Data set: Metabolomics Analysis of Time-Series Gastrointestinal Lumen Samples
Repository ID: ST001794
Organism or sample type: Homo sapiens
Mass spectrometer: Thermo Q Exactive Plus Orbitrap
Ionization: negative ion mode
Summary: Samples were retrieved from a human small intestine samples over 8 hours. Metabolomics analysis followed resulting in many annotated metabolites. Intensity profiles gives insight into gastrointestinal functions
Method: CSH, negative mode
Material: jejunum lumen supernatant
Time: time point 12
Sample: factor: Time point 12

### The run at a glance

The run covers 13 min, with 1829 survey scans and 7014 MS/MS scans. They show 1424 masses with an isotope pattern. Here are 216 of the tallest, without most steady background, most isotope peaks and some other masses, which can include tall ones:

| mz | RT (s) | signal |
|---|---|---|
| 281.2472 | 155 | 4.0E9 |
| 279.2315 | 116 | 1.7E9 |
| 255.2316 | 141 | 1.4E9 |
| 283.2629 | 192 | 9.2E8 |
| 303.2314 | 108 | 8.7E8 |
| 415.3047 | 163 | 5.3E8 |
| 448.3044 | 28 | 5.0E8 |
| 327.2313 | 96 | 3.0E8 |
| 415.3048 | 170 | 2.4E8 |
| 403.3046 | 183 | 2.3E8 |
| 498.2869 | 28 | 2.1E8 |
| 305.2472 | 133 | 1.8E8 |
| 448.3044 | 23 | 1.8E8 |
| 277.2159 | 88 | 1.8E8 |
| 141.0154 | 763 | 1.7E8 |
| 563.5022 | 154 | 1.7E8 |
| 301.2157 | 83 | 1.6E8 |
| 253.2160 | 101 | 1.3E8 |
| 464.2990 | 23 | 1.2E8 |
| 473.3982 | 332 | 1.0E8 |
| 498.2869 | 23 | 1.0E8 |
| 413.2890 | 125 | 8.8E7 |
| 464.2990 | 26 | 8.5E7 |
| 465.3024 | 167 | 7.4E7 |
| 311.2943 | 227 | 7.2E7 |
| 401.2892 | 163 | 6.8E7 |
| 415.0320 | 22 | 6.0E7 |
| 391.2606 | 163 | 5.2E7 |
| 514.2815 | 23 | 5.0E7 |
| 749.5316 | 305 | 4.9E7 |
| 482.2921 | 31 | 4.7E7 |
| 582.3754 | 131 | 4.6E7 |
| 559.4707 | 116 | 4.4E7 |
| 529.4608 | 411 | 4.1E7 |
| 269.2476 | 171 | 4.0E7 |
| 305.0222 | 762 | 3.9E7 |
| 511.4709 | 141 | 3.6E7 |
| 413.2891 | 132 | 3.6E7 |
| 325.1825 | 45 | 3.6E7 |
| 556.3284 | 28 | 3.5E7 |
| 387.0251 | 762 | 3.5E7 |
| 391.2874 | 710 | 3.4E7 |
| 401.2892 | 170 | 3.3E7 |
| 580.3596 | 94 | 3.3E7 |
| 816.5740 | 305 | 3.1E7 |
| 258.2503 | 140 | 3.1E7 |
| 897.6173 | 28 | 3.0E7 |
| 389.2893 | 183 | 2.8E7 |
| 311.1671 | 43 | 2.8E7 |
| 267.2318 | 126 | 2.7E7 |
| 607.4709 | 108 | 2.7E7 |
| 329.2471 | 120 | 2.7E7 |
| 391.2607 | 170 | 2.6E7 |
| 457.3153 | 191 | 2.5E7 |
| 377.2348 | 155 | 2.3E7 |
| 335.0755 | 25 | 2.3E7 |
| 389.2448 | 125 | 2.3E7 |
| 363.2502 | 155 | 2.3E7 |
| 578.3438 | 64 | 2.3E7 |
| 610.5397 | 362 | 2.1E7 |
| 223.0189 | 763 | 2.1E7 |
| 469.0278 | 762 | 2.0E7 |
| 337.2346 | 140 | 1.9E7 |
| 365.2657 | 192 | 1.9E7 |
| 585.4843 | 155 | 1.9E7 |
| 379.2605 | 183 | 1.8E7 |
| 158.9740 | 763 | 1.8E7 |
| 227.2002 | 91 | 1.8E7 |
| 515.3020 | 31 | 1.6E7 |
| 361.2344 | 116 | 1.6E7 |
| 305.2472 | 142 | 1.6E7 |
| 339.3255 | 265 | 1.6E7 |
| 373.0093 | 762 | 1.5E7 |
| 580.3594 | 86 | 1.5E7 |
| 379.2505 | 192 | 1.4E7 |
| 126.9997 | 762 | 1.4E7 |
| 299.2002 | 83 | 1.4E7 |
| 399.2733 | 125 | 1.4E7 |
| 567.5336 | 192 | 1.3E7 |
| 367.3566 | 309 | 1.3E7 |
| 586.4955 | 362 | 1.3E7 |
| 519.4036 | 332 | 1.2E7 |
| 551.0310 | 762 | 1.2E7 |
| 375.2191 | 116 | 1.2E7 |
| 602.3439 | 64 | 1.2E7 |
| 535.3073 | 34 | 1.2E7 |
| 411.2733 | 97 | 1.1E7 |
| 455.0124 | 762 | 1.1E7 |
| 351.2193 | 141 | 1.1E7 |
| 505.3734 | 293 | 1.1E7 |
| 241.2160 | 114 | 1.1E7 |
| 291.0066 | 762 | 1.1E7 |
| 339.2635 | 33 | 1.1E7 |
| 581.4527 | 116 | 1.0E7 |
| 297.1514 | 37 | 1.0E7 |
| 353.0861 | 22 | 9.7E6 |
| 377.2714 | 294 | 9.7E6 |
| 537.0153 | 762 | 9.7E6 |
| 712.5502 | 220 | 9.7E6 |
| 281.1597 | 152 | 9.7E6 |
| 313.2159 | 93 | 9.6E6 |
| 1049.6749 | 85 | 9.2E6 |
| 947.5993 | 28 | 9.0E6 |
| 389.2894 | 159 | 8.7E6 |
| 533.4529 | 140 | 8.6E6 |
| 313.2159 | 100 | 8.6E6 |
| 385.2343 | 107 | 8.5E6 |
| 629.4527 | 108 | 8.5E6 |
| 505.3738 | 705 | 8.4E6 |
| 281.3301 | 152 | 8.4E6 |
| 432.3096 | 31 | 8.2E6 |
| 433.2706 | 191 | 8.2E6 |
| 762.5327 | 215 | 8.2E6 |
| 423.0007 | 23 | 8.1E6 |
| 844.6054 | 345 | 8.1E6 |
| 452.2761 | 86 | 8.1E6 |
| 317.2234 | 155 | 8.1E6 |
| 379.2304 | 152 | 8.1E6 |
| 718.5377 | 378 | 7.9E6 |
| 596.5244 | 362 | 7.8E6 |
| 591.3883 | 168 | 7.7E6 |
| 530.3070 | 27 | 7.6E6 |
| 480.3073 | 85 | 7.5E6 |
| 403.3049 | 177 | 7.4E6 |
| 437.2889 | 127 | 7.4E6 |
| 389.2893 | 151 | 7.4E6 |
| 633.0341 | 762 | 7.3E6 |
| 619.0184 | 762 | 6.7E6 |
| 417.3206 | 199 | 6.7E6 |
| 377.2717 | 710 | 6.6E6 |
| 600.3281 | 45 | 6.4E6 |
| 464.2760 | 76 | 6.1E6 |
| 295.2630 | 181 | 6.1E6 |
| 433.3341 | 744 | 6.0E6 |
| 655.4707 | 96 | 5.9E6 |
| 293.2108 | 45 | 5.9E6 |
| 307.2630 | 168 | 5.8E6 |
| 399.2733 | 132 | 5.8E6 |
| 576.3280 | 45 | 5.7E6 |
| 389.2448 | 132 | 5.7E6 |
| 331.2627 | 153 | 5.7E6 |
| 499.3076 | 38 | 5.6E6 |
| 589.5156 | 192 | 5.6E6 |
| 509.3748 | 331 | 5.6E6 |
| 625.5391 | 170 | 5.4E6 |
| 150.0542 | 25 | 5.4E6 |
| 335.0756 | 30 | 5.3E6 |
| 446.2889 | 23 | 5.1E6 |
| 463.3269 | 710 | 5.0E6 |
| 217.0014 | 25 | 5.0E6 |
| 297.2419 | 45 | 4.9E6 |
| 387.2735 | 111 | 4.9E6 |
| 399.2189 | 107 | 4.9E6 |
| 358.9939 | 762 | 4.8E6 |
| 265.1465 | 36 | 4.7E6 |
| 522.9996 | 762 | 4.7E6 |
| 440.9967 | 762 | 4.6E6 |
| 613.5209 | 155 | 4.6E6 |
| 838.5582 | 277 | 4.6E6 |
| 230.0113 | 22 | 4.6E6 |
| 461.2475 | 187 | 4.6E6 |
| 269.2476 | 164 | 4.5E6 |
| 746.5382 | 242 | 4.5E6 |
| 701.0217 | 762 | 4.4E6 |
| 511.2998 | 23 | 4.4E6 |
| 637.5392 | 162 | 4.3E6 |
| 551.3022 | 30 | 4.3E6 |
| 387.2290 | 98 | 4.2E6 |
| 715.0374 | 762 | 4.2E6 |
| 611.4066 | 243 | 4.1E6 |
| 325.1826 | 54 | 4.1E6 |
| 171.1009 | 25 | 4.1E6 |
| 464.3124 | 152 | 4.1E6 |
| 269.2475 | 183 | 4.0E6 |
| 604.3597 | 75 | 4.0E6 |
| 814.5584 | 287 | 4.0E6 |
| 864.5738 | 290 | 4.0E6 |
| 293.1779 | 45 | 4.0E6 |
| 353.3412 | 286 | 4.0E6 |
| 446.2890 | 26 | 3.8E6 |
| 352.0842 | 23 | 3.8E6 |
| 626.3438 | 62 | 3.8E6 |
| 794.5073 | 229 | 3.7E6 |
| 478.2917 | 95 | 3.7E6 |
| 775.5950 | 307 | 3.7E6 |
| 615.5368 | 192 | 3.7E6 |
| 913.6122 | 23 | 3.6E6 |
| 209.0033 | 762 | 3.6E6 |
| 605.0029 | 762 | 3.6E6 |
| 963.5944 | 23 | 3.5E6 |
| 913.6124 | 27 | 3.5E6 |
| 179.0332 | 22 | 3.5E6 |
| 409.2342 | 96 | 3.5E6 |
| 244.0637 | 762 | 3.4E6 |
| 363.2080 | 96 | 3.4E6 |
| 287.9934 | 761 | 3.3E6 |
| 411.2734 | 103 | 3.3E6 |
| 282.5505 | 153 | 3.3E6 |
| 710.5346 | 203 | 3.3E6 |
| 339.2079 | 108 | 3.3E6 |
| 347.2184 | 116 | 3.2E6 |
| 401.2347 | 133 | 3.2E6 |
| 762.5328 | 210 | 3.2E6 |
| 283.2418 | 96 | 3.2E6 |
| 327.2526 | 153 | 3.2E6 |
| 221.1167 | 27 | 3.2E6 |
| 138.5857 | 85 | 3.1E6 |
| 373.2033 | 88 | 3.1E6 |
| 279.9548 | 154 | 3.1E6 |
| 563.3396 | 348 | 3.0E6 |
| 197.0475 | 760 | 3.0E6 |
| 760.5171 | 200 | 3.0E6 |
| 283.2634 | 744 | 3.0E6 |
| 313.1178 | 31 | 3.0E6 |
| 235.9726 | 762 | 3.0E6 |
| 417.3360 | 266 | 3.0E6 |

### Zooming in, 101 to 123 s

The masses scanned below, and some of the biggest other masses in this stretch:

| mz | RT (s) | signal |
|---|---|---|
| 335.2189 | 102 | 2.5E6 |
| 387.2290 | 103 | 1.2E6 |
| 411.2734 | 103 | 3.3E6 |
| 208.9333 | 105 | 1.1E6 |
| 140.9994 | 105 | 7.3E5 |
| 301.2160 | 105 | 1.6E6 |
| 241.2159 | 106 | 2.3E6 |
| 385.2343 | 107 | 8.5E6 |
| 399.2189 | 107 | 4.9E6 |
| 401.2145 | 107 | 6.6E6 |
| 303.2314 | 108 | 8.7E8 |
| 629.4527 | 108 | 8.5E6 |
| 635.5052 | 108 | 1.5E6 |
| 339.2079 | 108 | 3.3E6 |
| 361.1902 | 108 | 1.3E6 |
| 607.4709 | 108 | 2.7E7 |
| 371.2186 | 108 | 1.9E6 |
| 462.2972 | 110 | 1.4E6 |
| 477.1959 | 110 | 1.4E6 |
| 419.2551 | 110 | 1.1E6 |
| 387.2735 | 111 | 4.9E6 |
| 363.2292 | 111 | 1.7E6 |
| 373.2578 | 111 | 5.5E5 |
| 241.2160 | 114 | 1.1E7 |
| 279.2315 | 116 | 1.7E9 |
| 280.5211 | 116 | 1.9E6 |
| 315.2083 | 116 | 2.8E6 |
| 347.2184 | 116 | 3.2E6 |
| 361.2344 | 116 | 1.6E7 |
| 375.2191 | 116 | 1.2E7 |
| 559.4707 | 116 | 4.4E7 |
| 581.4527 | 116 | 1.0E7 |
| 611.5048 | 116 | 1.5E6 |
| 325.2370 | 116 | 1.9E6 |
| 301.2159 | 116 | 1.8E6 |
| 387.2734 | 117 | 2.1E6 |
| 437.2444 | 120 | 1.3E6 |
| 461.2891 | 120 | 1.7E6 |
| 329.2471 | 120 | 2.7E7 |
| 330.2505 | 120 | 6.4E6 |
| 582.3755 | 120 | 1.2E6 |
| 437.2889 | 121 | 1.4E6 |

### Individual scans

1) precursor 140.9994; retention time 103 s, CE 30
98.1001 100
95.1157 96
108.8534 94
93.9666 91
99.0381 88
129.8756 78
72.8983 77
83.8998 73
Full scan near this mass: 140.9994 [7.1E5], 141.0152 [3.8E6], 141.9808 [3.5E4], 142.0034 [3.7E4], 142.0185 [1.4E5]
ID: Likely inorganic or metal-containing ion. The spectrum may be mixed.

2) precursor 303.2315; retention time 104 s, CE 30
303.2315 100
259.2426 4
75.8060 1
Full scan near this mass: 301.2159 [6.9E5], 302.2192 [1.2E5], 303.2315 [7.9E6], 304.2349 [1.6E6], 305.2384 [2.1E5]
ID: C20H31O2-; most likely C20H32O2 as [M-H]-. No structure assigned. A better scan would help confirm this.
Annotated peaks: 303.2315 precursor; 259.2426 C19H31- loss of CO2

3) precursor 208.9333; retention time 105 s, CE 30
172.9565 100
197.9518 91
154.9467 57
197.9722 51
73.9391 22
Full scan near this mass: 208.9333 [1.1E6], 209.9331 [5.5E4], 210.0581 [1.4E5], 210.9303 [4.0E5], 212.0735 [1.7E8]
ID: Likely inorganic or metal-containing ion.

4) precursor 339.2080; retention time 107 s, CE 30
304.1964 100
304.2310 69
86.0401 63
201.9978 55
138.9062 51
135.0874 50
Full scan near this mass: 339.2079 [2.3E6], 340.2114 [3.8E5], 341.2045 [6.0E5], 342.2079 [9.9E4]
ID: Comes out with scan 2, and the two masses fit one molecule, C20H32O2, as [M-H]- there and [M+Cl]- here. So this ion is probably C20H32ClO2-.

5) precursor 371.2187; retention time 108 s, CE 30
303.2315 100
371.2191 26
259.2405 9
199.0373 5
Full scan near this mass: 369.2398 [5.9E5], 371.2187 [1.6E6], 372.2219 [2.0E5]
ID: Elutes with scan 2, and the two masses fit one molecule, C20H32O2, as [M-H]- there and [M-H+HCOONa]- here. So this ion is probably C21H32NaO4-.
Annotated peaks: 371.2191 precursor; 303.2315 C20H31O2- loss of CHNaO2; 199.0373 C10H8NaO3-

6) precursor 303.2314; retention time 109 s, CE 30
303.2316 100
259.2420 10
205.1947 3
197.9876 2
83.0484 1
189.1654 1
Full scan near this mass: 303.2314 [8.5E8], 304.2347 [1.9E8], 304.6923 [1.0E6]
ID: Composition C20H31O2-; not identified further. Likely class: Fatty Acyls. May be an in-source fragment.
Annotated peaks: 303.2316 precursor; 259.2420 C19H31- loss of CO2; 205.1947 C15H25- loss of C5H6O2

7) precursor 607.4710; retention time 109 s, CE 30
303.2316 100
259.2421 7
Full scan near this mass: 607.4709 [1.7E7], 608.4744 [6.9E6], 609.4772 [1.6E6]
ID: Elutes with scan 2, and together they fit one molecule, C20H32O2, as [M-H]- there and [2M-H]- here. So this ion is probably C40H63O4-.
Annotated peaks: 303.2316 C20H31O2-; 259.2421 C19H31-

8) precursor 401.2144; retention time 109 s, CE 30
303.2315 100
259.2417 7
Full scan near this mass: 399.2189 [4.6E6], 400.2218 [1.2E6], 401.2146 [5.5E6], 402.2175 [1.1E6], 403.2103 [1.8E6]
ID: Formula candidates: C24H33O3S-, score 0.87. Top candidate: [M-H]- of C24H34O3S.

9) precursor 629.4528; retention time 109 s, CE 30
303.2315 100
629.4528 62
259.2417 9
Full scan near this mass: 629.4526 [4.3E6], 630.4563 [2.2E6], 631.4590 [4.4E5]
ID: Elutes with scan 2, and the two masses fit one molecule, C20H32O2, as [M-H]- there and [2M+Na-2H]- here. That would make the ion C40H62NaO4-.
Annotated peaks: 629.4528 precursor; 303.2315 C20H31O2-; 259.2417 C19H31-

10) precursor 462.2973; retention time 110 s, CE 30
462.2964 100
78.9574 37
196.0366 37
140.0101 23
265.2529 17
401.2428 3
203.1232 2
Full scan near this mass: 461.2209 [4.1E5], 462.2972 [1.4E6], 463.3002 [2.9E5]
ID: Composition C23H45NO6P-; not identified further.

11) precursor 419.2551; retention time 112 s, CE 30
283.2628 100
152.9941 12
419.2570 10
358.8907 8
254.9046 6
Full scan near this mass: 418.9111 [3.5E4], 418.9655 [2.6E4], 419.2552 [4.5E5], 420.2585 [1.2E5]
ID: Formula candidates: C21H40O6P-, score 0.16.

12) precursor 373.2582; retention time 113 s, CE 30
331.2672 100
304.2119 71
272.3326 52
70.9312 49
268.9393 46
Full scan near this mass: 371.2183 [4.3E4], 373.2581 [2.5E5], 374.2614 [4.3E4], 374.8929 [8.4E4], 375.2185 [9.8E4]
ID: Ion formula probably C20H37O6-. Some main peaks are unassigned, so the spectrum may be mixed.

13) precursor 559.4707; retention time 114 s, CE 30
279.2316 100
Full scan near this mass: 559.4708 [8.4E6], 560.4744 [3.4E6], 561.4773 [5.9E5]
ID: Composition C36H63O4-; not identified further. A better scan would help confirm this.
Annotated peaks: 279.2316 C18H31O2-

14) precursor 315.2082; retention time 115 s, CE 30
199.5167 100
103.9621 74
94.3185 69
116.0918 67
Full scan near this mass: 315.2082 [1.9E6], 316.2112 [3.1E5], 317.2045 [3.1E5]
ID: Ion formula probably C18H32ClO2-. This ion alone may not settle the call. Some main peaks are unassigned, so the spectrum may be mixed.

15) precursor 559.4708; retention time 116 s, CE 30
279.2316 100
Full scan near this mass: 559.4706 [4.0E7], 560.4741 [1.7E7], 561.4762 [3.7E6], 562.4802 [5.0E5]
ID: Elutes with scan 14, and the two masses fit one molecule, C18H32O2, as [M+Cl]- there and [2M-H]- here. So this ion is probably C36H63O4-.
Annotated peaks: 279.2316 C18H31O2-

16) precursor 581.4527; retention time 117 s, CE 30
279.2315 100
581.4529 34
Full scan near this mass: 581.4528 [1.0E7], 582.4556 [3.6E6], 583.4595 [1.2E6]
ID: Composition C36H62NaO4-; not identified further. This ion alone may not settle the call.
Annotated peaks: 581.4529 precursor; 279.2315 C18H31O2-

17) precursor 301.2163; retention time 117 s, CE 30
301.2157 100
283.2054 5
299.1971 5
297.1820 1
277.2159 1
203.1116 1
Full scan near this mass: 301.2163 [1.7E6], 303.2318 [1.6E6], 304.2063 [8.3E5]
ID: Ion formula probably C20H29O2-. A better scan would help confirm this.

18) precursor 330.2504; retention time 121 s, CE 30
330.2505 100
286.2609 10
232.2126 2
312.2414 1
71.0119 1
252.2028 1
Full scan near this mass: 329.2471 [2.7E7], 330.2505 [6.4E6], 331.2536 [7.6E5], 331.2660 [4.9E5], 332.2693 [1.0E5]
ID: Ion formula probably C22H33O2-. What was isolated is the M+1 isotope of that ion.

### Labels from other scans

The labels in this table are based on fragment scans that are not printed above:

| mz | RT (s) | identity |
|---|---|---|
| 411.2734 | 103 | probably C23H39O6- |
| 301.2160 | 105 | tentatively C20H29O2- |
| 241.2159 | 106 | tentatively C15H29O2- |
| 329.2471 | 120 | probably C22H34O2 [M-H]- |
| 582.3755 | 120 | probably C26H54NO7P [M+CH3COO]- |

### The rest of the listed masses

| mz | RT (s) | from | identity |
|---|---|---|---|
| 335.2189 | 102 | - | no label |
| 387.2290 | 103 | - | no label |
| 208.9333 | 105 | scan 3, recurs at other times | probably an inorganic or metal-containing ion (perhaps background, or a peak's tail) |
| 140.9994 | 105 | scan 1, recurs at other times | probably an inorganic or metal-containing ion (perhaps background, or a peak's tail) |
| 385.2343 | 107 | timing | probably [M-H+CH3COONa]- of the molecule that gives 303.2314 (C20H32O2) |
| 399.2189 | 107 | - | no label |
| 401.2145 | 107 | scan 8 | no label |
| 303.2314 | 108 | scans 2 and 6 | probably C20H32O2 [M-H]- |
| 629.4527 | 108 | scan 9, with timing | probably [2M+Na-2H]- of the molecule that gives 303.2314 (C20H32O2) |
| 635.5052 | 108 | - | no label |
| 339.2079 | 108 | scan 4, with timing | probably [M+Cl]- of the molecule that gives 303.2314 (C20H32O2) |
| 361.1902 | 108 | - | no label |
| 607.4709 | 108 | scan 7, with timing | probably [2M-H]- of the molecule that gives 303.2314 (C20H32O2) |
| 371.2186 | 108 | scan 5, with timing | probably [M-H+HCOONa]- of the molecule that gives 303.2314 (C20H32O2) |
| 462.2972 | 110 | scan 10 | probably C23H45NO6P- |
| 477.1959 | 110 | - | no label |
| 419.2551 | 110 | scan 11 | no label |
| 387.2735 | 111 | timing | probably [M+CH3COO]- of the molecule that gives 373.2578 (tentatively C19H36O4) |
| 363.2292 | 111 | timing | probably [M+Cl]- of the molecule that gives 373.2578 (tentatively C19H36O4) |
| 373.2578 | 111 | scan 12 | tentatively C20H37O6- (the spectrum may be mixed), which with 387.2735 and 363.2292 fits [M+HCOO]- of C19H36O4 |
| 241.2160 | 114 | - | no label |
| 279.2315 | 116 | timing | probably [M-H]- of the molecule that gives 315.2083 (tentatively C18H32O2) |
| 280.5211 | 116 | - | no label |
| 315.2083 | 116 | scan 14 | tentatively C18H32ClO2- (the spectrum may be mixed), which with 279.2315, 347.2184, 361.2344 and 559.4707 fits [M+Cl]- of C18H32O2 |
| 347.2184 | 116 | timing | probably [M-H+HCOONa]- of the molecule that gives 315.2083 (tentatively C18H32O2) |
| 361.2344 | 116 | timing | probably [M-H+CH3COONa]- of the molecule that gives 315.2083 (tentatively C18H32O2) |
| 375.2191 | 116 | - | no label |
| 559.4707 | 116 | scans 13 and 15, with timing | probably [2M-H]- of the molecule that gives 315.2083 (tentatively C18H32O2) |
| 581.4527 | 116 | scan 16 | probably C36H62NaO4- |
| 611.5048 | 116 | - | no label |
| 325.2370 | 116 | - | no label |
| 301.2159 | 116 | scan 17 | tentatively C20H29O2- |
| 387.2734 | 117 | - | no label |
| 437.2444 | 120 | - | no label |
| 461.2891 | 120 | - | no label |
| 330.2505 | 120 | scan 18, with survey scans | probably an isotope peak of 329.2471 |
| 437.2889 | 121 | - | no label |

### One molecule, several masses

- At 108 s, 6 masses probably come from one molecule, C20H32O2: 303.2314 [M-H]-, 339.2079 [M+Cl]-, 371.2186 [M-H+HCOONa]-, 385.2343 [M-H+CH3COONa]-, 607.4709 [2M-H]- and 629.4527 [2M+Na-2H]-.
- At 111 s, 3 masses probably come from one molecule, C19H36O4: 373.2578 [M+HCOO]-, 387.2735 [M+CH3COO]- and 363.2292 [M+Cl]-.
- At 116 s, 5 masses probably come from one molecule, C18H32O2: 315.2083 [M+Cl]-, 279.2315 [M-H]-, 347.2184 [M-H+HCOONa]-, 361.2344 [M-H+CH3COONa]- and 559.4707 [2M-H]-.